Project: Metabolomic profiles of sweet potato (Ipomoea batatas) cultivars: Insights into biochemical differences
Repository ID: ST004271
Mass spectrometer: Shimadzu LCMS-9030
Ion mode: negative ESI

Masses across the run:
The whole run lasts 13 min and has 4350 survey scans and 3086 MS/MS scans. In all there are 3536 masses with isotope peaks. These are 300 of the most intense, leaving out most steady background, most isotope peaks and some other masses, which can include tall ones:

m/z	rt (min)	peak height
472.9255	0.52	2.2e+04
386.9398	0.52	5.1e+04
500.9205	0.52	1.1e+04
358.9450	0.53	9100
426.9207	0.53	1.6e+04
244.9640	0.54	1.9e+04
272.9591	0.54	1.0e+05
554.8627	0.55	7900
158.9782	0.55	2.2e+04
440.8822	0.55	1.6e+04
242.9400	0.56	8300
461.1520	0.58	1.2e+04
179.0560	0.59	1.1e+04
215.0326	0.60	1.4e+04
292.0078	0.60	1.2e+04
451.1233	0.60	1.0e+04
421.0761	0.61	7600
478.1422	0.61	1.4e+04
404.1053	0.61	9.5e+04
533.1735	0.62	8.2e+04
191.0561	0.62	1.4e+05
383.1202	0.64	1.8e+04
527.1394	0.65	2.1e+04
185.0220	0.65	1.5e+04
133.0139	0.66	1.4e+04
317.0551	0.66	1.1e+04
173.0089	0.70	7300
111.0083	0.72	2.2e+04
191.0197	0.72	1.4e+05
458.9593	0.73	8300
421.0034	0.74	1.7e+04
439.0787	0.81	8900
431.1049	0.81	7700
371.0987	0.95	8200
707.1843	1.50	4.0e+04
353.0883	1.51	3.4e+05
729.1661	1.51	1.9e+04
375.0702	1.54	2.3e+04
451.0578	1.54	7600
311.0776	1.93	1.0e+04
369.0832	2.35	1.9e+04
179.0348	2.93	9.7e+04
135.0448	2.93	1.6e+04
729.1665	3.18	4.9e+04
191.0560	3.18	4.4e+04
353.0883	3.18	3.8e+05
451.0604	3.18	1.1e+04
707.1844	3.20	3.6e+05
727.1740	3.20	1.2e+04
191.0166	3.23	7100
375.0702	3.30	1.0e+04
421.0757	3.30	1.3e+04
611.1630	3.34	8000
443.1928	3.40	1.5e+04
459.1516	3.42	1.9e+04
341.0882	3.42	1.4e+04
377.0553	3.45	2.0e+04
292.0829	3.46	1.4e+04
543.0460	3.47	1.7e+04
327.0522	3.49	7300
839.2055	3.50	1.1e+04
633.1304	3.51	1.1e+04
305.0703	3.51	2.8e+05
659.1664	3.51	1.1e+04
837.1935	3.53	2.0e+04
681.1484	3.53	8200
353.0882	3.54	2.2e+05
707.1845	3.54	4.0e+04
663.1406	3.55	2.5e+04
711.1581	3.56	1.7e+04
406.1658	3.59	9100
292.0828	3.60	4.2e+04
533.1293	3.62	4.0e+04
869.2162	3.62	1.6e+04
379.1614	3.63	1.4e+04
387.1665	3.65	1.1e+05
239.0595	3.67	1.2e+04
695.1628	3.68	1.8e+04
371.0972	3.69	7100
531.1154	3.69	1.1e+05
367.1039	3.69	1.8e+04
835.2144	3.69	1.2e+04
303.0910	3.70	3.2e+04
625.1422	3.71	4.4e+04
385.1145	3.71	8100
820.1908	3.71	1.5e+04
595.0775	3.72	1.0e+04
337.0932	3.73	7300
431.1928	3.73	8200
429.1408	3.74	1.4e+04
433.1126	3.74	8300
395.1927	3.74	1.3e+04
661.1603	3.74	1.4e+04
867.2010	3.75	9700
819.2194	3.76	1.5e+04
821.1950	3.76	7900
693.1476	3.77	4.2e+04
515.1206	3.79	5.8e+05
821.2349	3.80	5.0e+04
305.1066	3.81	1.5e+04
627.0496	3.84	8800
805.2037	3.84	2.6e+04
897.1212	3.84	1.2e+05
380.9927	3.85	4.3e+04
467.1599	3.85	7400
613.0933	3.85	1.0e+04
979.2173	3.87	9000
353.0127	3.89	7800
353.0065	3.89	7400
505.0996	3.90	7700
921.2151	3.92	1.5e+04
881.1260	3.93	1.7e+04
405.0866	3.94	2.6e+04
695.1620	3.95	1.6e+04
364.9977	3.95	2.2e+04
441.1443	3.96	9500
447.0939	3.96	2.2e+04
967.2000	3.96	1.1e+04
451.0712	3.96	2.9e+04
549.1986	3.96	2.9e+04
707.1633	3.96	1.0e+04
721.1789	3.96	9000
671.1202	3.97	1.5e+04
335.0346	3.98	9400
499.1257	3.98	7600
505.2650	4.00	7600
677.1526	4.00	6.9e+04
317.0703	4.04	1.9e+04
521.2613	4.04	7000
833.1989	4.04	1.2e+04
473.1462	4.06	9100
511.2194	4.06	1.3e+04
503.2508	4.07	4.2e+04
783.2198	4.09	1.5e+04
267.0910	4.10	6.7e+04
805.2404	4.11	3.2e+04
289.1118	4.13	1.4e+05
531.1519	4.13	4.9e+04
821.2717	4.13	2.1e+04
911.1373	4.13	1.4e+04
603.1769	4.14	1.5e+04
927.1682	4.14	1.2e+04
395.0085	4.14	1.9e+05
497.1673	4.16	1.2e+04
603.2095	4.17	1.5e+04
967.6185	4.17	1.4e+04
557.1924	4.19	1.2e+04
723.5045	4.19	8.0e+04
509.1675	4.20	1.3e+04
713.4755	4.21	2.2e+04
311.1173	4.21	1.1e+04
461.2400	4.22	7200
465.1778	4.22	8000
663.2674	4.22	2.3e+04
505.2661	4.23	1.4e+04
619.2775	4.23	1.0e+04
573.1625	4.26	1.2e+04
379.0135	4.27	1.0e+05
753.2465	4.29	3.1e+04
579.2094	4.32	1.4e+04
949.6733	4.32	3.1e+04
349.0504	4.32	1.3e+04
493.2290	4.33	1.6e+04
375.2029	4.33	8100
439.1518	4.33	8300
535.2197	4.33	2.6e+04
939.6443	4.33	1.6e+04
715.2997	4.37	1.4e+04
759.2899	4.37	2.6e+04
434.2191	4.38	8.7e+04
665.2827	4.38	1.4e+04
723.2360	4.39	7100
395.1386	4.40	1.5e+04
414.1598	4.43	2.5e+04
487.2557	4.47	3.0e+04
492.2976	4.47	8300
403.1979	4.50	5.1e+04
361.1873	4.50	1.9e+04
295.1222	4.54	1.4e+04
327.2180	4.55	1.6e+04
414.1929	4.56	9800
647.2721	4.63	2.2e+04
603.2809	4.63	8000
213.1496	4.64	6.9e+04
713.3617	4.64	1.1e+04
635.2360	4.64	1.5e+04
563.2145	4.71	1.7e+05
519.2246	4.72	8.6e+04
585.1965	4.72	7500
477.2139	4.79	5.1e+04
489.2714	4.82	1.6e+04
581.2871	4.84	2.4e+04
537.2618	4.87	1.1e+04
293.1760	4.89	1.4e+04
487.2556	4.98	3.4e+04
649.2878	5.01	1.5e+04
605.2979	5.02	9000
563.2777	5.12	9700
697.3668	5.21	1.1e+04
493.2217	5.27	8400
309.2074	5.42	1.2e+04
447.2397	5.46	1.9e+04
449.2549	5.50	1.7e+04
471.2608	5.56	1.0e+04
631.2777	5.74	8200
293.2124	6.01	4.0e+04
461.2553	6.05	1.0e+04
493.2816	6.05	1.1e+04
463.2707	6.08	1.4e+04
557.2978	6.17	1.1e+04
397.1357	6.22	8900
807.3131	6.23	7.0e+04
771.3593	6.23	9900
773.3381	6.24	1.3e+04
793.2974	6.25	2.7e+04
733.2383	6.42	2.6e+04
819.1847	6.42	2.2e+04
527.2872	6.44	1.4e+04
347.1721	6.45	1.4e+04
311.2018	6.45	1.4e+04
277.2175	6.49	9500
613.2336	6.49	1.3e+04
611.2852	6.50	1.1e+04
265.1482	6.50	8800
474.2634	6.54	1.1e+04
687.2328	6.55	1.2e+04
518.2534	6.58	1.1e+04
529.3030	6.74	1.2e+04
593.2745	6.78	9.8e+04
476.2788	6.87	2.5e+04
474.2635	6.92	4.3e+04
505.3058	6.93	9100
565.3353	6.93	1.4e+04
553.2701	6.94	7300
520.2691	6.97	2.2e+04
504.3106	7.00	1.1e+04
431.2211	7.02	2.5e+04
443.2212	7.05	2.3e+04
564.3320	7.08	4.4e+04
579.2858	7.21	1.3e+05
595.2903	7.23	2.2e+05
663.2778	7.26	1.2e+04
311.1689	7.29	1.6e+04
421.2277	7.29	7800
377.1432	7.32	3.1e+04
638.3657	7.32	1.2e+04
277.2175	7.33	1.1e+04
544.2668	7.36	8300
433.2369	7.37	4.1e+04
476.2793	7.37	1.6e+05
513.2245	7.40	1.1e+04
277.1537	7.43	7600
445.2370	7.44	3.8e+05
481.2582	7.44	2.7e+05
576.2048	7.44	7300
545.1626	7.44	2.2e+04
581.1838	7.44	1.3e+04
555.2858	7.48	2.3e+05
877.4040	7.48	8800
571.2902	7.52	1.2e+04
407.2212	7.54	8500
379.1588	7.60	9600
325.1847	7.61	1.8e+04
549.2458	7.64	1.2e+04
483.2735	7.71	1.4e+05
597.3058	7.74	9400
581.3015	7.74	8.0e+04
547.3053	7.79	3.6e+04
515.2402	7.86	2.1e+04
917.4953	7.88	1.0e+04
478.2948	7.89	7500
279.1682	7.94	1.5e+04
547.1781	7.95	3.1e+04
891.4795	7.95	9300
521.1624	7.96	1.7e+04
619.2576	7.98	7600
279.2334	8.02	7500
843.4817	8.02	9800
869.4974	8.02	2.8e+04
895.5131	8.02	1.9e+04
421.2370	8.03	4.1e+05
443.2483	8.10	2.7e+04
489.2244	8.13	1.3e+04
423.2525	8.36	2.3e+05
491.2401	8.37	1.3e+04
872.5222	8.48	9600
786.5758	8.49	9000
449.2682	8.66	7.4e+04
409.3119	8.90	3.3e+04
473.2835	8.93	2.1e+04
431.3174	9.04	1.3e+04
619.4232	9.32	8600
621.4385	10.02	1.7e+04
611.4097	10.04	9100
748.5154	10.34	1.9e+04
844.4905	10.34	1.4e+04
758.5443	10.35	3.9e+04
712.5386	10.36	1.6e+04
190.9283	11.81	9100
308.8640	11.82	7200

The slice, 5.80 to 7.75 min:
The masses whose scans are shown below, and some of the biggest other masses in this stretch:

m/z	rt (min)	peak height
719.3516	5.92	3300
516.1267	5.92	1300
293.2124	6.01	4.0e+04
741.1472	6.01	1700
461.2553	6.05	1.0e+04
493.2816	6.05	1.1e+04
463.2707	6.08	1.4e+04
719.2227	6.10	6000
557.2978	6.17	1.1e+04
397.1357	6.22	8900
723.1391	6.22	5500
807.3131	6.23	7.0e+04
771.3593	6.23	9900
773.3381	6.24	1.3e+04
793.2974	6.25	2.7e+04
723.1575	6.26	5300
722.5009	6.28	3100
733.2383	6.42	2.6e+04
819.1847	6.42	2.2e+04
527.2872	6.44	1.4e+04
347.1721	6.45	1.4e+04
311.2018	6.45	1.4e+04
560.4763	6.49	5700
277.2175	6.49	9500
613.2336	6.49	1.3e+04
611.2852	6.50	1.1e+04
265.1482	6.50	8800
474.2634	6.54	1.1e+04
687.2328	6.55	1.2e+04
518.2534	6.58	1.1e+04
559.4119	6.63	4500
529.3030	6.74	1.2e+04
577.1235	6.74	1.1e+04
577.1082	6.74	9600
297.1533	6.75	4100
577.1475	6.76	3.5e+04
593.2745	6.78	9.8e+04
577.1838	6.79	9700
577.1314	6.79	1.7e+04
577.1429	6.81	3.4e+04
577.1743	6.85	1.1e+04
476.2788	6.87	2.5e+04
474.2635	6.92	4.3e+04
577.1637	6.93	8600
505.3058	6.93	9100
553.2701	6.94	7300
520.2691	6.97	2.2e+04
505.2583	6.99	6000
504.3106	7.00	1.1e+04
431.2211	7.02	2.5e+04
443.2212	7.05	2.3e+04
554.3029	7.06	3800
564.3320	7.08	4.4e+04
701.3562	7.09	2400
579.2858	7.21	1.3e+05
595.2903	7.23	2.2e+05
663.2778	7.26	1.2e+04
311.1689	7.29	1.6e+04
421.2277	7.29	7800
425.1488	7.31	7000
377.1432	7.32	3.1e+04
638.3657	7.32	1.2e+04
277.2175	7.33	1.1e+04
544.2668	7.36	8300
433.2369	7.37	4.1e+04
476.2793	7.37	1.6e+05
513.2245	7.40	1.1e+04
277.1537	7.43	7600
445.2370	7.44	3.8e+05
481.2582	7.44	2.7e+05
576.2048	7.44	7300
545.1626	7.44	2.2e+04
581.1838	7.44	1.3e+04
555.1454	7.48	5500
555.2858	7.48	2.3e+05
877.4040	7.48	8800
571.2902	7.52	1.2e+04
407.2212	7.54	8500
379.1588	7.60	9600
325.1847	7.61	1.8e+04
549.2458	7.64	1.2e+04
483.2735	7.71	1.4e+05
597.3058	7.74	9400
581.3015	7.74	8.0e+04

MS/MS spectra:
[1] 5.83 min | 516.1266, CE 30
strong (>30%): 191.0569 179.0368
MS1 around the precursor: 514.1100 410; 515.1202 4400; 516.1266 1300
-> Ion formula probably C25H23O12-. What was isolated is the M+1 isotope of that ion.

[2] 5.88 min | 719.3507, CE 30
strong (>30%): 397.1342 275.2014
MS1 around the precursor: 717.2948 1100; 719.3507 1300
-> Ion formula probably C34H55O16-. (p = 0.68).
Assigned peaks: 275.2014 = C18H27O2-; 397.1342 = C15H25O12-

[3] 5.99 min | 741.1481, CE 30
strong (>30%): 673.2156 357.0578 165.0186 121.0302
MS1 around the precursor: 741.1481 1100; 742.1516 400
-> [M-H]- of C38H30O16; best candidate, uncertain: O=C(O)c1ccc(C(=O)OCCOC(=O)c2ccc(C(=O)OCCOC(=O)c3ccc(C(=O)OCCOC(=O)c4ccc(C(=O)O)cc4)cc3)cc2)cc1. This scan alone may not settle the call. (p = 0.51).
Chance of each structure for C38H30O16 [M-H]-: O=C(O)c1ccc(C(=O)OCCOC(=O)c2ccc(C(=O)OCCOC(=O)c3ccc(C(=O)OCCOC(=O)c4ccc(C(=O)O)cc4)cc3)cc2)cc1, p=51%; none of these, p=49%
Assigned peaks: 121.0302 = C7H5O2-; 165.0186 = C8H5O4-

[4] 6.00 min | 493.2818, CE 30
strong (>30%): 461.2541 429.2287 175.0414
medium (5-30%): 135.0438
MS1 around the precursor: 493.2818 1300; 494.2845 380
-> C27H41O8-; most likely C27H42O8 as [M-H]-. No structure assigned. (p = 0.71).
Assigned peaks: 429.2287 = C25H33O6-; 461.2541 = C26H37O7- (CH4O lost)

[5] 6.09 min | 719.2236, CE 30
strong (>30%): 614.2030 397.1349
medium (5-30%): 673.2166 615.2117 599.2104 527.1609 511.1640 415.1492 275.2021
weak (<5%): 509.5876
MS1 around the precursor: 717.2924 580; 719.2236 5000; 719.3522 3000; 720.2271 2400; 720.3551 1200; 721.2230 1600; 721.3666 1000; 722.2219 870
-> Ranked ion formulas (unconfirmed): C34H40ClN2O13-, score 0.21.

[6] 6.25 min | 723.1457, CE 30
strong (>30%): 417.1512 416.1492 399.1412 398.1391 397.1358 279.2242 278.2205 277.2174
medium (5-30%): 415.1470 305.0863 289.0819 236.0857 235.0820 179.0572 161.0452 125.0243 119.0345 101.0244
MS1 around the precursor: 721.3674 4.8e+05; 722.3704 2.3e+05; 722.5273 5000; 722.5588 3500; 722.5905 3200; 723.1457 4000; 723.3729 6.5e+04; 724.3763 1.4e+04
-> Fragments with one fitting formula: 125.0243 C6H5O3-, 101.0244 C4H5O3-. The spectrum may be mixed.

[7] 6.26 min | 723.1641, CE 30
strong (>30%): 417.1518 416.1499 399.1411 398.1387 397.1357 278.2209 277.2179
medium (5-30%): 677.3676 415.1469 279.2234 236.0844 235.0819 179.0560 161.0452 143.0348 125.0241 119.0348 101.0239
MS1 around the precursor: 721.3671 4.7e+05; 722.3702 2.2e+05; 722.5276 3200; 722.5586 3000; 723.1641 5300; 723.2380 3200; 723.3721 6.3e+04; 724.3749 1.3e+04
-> Fragments with one fitting formula: 143.0348 C6H7O4-, 125.0241 C6H5O3-, 101.0239 C4H5O3-. The spectrum may be mixed.

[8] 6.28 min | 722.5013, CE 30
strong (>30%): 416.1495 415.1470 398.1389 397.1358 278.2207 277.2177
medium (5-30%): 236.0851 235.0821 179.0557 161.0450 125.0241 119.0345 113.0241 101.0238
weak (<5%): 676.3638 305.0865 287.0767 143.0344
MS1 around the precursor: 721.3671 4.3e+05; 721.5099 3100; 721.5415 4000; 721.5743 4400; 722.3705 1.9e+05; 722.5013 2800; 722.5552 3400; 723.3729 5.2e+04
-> Fragments with one fitting formula: 125.0241 C6H5O3-, 113.0241 C5H5O3-, 101.0238 C4H5O3-. The spectrum may be mixed.

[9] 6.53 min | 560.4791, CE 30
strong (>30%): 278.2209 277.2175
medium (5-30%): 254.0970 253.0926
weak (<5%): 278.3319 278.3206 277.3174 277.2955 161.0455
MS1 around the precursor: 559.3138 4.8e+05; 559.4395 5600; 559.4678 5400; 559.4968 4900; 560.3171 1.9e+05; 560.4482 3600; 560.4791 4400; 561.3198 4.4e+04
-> Reads as multiply charged ion. Another ion of the same compound would help confirm this. (p = 0.90) The spectrum may be mixed.

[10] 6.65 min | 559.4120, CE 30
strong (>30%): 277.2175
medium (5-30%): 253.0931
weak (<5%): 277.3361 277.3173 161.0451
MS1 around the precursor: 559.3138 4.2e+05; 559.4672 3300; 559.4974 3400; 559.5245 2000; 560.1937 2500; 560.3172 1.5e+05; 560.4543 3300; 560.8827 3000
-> Reads as multiply charged ion. Another ion of the same compound would help confirm this. (p = 0.90) The spectrum may be mixed.

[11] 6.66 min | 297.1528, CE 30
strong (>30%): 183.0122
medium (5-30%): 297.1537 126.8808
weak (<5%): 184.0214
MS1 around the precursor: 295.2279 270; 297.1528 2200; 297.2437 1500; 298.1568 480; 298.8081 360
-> C16H25O3S-; most likely C16H26O3S as [M-H]-. No structure assigned. This scan alone may not settle the call. (p = 0.93).
Chance of each structure for C16H26O3S [M-H]-: 4-decan-3-ylbenzenesulfonic acid, CCCCCCCC(CC)c1ccc(S(=O)(=O)O)cc1, p=17%; 4-decan-2-ylbenzenesulfonic acid, CCCCCCCCC(C)c1ccc(S(=O)(=O)O)cc1, p=6%; 4-decylbenzenesulfonic acid, CCCCCCCCCCc1ccc(S(=O)(=O)O)cc1, p=4%; 4-decan-5-ylbenzenesulfonic acid, CCCCCC(CCCC)c1ccc(S(=O)(=O)O)cc1, p=4%; C10-LAS, CCCCCCC(CCC)c1ccc(S(=O)(=O)O)cc1, p=3%; none of these, p=66%
Assigned peaks: 183.0122 = C8H7O3S-; 297.1537 = precursor

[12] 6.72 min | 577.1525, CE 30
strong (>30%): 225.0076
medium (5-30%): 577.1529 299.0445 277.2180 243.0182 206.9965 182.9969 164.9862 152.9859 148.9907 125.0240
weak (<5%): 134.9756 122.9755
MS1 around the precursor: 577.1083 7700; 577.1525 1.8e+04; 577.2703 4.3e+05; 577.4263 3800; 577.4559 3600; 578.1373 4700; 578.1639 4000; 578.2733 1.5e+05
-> Ranked ion formulas (unconfirmed): C31H29O9S-, score 0.10. Fragments with one fitting formula: 125.0240 C6H5O3-. The spectrum may be mixed.

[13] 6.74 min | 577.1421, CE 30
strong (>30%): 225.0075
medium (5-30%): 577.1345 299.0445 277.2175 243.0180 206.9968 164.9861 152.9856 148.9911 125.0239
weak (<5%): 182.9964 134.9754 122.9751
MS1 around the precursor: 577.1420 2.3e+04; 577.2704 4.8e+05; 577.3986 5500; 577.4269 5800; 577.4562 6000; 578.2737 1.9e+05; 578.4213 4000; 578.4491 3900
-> Ranked ion formulas (unconfirmed): C27H29O12S-, score 0.18; C24H33O12S2-, score 0.11. The spectrum may be mixed.

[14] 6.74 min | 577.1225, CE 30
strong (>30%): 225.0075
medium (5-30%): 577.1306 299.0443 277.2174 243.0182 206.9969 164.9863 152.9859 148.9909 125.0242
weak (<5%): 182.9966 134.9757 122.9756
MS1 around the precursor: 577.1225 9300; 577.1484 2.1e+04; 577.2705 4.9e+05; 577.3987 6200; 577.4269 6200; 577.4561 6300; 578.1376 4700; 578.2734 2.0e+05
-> Ranked ion formulas (unconfirmed): C23H29O15S-, score 0.45. Fragments with one fitting formula: 125.0242 C6H5O3-. The spectrum may be mixed.

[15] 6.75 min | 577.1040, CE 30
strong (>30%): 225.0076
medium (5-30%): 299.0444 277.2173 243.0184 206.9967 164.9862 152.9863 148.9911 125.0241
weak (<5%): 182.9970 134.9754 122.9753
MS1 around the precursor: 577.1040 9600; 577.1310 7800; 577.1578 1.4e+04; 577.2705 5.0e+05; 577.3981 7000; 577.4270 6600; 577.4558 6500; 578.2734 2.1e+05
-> Ranked ion formulas (unconfirmed): C26H25O13S-, score 0.80. If right, neutral C26H26O13S, [M-H]-. If C26H25O13S-: fragment formulas: 299.0444 C9H15O9S-, 243.0184 C6H11O8S-, 225.0076 C6H9O7S-, 206.9967 C6H7O6S-, 182.9970 C4H7O6S-, 164.9862 C4H5O5S-, 152.9863 C3H5O5S-, 148.9911 C4H5O4S-, 125.0241 C6H5O3-. The spectrum may be mixed.

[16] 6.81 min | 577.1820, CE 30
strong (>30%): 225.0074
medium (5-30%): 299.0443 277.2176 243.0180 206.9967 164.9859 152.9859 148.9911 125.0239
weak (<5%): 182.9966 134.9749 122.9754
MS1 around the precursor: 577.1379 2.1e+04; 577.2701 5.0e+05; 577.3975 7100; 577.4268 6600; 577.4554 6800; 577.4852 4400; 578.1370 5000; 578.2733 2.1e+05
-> Ranked ion formulas (unconfirmed): C21H37O16S-, score 0.11. The spectrum may be mixed.

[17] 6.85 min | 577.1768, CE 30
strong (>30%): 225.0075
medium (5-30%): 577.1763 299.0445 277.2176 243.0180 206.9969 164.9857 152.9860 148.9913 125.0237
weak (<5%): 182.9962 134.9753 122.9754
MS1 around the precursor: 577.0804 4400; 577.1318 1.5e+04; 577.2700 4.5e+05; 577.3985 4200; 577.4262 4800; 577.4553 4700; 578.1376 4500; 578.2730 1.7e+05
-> Ranked ion formulas (unconfirmed): C28H33O11S-, score 0.56. If right, neutral C28H34O11S, [M-H]-. If C28H33O11S-: assigned ions: 299.0445 C9H15O9S-, 243.0180 C6H11O8S-, 225.0075 C6H9O7S-, 206.9969 C6H7O6S-, 182.9962 C4H7O6S-, 164.9857 C4H5O5S-, 152.9860 C3H5O5S-, 148.9913 C4H5O4S-, 125.0237 C6H5O3-, 122.9754 C2H3O4S-. The spectrum may be mixed.

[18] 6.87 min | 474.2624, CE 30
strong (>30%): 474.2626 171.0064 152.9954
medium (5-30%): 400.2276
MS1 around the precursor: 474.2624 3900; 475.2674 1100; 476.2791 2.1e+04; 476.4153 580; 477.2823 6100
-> Ion formula probably C23H41NO7P-. (p = 0.78).
Assigned peaks: 152.9954 = C3H6O5P-; 171.0064 = C3H8O6P-; 474.2626 = precursor

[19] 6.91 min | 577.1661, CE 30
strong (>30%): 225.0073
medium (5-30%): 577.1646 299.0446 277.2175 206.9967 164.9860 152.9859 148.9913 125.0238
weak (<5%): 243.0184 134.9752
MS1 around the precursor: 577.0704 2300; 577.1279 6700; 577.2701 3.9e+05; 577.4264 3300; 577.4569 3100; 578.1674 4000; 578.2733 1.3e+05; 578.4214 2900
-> Ranked ion formulas (unconfirmed): C30H29N2O8S-, score 0.45; C19H34N2O16P-, score 0.33. The spectrum may be mixed.

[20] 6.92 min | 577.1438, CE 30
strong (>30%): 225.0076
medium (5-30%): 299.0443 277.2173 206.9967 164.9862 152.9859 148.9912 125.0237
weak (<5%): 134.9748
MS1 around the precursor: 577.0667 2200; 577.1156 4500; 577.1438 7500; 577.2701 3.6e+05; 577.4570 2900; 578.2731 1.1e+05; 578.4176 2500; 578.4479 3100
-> Ranked ion formulas (unconfirmed): C24H33O12S2-, score 0.58. If right, neutral C24H34O12S2, [M-H]-. If C24H33O12S2-: assigned product ions: 299.0443 C9H15O9S-, 277.2173 C18H29O2-, 225.0076 C6H9O7S-, 206.9967 C6H7O6S-, 164.9862 C4H5O5S-, 152.9859 C3H5O5S-, 148.9912 C4H5O4S-, 134.9748 C3H3O4S-, 125.0237 C6H5O3-. The spectrum may be mixed.

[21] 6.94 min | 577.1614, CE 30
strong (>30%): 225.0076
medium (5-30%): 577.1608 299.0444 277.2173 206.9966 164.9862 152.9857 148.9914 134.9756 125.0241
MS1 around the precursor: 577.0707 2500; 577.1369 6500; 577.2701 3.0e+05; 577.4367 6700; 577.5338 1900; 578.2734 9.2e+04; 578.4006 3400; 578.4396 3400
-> Ranked ion formulas (unconfirmed): C24H33O14S-, score 0.87. If right, neutral C24H34O14S, [M-H]-. If C24H33O14S-: assigned ions: 299.0444 C9H15O9S-, 277.2173 C18H29O2-, 225.0076 C6H9O7S-, 206.9966 C6H7O6S-, 164.9862 C4H5O5S-, 152.9857 C3H5O5S-, 148.9914 C4H5O4S-, 134.9756 C3H3O4S-, 125.0241 C6H5O3-. The spectrum may be mixed.

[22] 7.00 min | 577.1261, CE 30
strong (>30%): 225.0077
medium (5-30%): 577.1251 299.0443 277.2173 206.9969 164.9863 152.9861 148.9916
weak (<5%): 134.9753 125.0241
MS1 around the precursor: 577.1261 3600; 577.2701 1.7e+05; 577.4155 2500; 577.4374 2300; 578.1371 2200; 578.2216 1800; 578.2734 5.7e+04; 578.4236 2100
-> Ranked ion formulas (unconfirmed): C23H29O15S-, score 0.41. The spectrum may be mixed.

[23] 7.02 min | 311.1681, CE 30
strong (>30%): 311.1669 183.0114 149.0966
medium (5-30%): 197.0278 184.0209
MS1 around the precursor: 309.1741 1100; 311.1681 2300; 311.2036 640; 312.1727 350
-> Ion formula probably C17H27O3S-. (p = 0.64). Likely class: Benzene and substituted derivatives.
Assigned peaks: 149.0966 = C10H13O-; 183.0114 = C8H7O3S-; 197.0278 = C9H9O3S-; 311.1669 = precursor

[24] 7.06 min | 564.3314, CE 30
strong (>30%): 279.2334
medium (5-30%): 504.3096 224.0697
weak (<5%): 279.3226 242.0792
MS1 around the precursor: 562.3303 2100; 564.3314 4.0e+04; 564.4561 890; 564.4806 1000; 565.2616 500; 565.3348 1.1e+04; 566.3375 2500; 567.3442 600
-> [M+HCOO]- of LPC 18:2, C26H50NO7P (rule-based lipid annotation).
Assigned peaks: 224.0697 = C7H15NO5P-; 279.2334 = C18H31O2-; 504.3096 = C25H47NO7P- (C2H4O2 lost)

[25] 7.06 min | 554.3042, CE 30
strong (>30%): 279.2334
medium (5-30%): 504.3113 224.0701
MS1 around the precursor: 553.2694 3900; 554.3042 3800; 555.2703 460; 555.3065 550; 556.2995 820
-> Comes out with scan 24, and the two masses fit one molecule, C26H50NO7P, as [M+HCOO]- there and [M+Cl]- here. A weak lead: LPC 18:2, C26H50NO7P, [M+Cl]-. (p = 0.70).
Assigned peaks: 224.0701 = C8H15ClNO4-; 279.2334 = C18H31O2-

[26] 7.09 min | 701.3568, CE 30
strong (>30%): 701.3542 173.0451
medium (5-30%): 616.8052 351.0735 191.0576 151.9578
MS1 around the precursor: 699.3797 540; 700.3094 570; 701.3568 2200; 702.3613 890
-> Ranked ion formulas (unconfirmed): C37H51F2N4O5S-, score 0.28.

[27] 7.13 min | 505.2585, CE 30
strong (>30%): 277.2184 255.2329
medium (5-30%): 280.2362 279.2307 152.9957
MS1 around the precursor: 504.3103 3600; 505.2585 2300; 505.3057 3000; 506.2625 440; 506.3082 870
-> Composition C22H43NaO9P-; not identified further. Another ion of the same compound would help confirm this. The spectrum may be mixed.

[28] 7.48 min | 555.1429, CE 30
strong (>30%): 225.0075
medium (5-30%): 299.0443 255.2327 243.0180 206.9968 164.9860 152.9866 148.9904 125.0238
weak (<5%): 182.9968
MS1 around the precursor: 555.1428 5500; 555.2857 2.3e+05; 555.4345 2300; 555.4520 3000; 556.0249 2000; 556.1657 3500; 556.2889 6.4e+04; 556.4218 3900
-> Ranked ion formulas (unconfirmed): C18H35O15S2-, score 0.08. The spectrum may be mixed.

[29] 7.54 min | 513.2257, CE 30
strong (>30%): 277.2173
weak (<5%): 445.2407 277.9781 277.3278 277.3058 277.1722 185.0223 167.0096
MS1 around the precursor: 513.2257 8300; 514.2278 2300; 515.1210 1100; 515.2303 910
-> C23H39NaO9P-; most likely C22H39O7P as [M-H+HCOONa]-. No structure assigned. (p = 0.89). Likely class: Glycerophospholipids. Another ion of the same compound would help confirm this.
Assigned peaks: 277.2173 = C18H29O2-

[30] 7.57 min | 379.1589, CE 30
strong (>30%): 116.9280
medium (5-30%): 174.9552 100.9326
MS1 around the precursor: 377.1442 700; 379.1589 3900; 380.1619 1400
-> Ion formula probably C23H24ClN2O-. Some main peaks are unassigned, so the spectrum may be mixed.

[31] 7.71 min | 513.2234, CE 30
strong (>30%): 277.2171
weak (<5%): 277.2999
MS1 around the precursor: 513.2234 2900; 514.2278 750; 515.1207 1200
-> Ion formula probably C23H39NaO9P-. Another ion of the same compound would help confirm this. (p = 0.55).
Assigned peaks: 277.2171 = C18H29O2-

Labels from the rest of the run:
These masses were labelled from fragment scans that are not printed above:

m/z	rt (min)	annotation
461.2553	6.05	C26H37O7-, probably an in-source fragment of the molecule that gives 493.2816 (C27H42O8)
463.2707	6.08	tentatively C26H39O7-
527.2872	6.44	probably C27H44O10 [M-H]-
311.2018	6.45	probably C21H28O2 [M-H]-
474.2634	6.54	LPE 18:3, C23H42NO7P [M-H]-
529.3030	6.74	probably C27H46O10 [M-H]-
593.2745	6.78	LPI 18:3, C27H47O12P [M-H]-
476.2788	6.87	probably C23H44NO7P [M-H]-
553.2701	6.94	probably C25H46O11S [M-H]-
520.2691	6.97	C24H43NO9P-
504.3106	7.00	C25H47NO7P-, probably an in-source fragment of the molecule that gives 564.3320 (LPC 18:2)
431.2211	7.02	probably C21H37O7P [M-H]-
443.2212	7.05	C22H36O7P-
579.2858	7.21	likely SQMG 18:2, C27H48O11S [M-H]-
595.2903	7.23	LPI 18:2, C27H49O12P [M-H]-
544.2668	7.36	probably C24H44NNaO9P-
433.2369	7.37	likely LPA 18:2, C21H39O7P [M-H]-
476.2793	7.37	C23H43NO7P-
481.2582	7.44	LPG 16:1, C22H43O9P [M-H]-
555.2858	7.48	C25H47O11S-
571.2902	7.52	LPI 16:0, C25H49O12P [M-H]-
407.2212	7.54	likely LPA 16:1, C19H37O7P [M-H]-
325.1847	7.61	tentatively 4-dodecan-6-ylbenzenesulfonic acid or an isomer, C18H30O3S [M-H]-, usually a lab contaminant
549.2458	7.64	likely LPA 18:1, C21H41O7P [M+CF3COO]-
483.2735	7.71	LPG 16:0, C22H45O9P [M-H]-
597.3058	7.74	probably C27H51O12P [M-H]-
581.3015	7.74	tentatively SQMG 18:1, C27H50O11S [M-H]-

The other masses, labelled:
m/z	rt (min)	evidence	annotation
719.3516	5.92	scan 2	tentatively C34H55O16-
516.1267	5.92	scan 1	perhaps an isotope peak of C25H23O12-
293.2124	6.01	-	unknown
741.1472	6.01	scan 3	tentatively O=C(O)c1ccc(C(=O)OCCOC(=O)c2ccc(C(=O)OCCOC(=O)c3ccc(C(=O)OCCOC(=O)c4ccc(C(=O)O)cc4)cc3)cc2)cc1, C38H30O16 [M-H]-, usually a lab contaminant
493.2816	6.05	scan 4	probably C27H42O8 [M-H]-
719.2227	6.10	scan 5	unknown
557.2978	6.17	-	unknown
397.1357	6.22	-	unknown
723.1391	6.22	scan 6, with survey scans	probably an isotope peak of 722.8122
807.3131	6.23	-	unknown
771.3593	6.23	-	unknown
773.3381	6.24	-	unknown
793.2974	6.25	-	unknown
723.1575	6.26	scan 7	unknown
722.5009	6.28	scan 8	unknown
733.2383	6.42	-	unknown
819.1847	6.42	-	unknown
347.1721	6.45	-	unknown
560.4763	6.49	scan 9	probably a multiply charged ion
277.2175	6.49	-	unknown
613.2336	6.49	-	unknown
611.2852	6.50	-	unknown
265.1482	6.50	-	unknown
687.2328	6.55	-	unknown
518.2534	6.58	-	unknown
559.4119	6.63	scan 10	probably a multiply charged ion
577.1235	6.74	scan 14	unknown
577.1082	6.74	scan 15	unknown
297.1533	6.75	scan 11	probably C16H26O3S [M-H]-
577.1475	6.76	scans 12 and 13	unknown
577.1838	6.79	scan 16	unknown
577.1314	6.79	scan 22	unknown
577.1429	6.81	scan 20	unknown
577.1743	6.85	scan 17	unknown
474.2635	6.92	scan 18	tentatively C23H41NO7P-
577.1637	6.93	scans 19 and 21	unknown
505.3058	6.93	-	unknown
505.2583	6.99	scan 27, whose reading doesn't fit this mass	unknown
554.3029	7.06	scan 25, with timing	probably [M+Cl]- of the molecule that gives 564.3320 (LPC 18:2)
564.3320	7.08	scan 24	LPC 18:2, C26H50NO7P [M+HCOO]-
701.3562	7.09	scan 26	unknown
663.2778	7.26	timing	probably [M-H+HCOONa]- of the molecule that gives 595.2903 (LPI 18:2)
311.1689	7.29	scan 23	tentatively C17H27O3S-
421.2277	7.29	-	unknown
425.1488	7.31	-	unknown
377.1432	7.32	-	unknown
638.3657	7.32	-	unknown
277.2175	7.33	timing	probably an in-source fragment of the molecule that gives 513.2245 (C22H39O7P)
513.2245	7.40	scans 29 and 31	probably C22H39O7P [M-H+HCOONa]-
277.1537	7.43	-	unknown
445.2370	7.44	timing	probably [M-H]- of the molecule that gives 513.2245 (C22H39O7P)
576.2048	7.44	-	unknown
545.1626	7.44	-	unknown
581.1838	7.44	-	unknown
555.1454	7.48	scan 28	unknown
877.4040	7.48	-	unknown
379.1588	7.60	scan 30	tentatively C23H24ClN2O- (the spectrum may be mixed)

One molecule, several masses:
- At 6.05 min, 2 masses probably come from one molecule, C27H42O8: 493.2816 [M-H]- and 461.2553 fragment.
- At 7.08 min, 3 masses probably come from one molecule, LPC 18:2 (C26H50NO7P): 564.3320 [M+HCOO]-, 554.3029 [M+Cl]- and 504.3106 fragment.
- At 7.23 min, 2 masses probably come from one molecule, LPI 18:2 (C27H49O12P): 595.2903 [M-H]- and 663.2778 [M-H+HCOONa]-.
- At 7.40 min, 3 masses probably come from one molecule, C22H39O7P: 513.2245 [M-H+HCOONa]-, 445.2370 [M-H]- and 277.2175 fragment.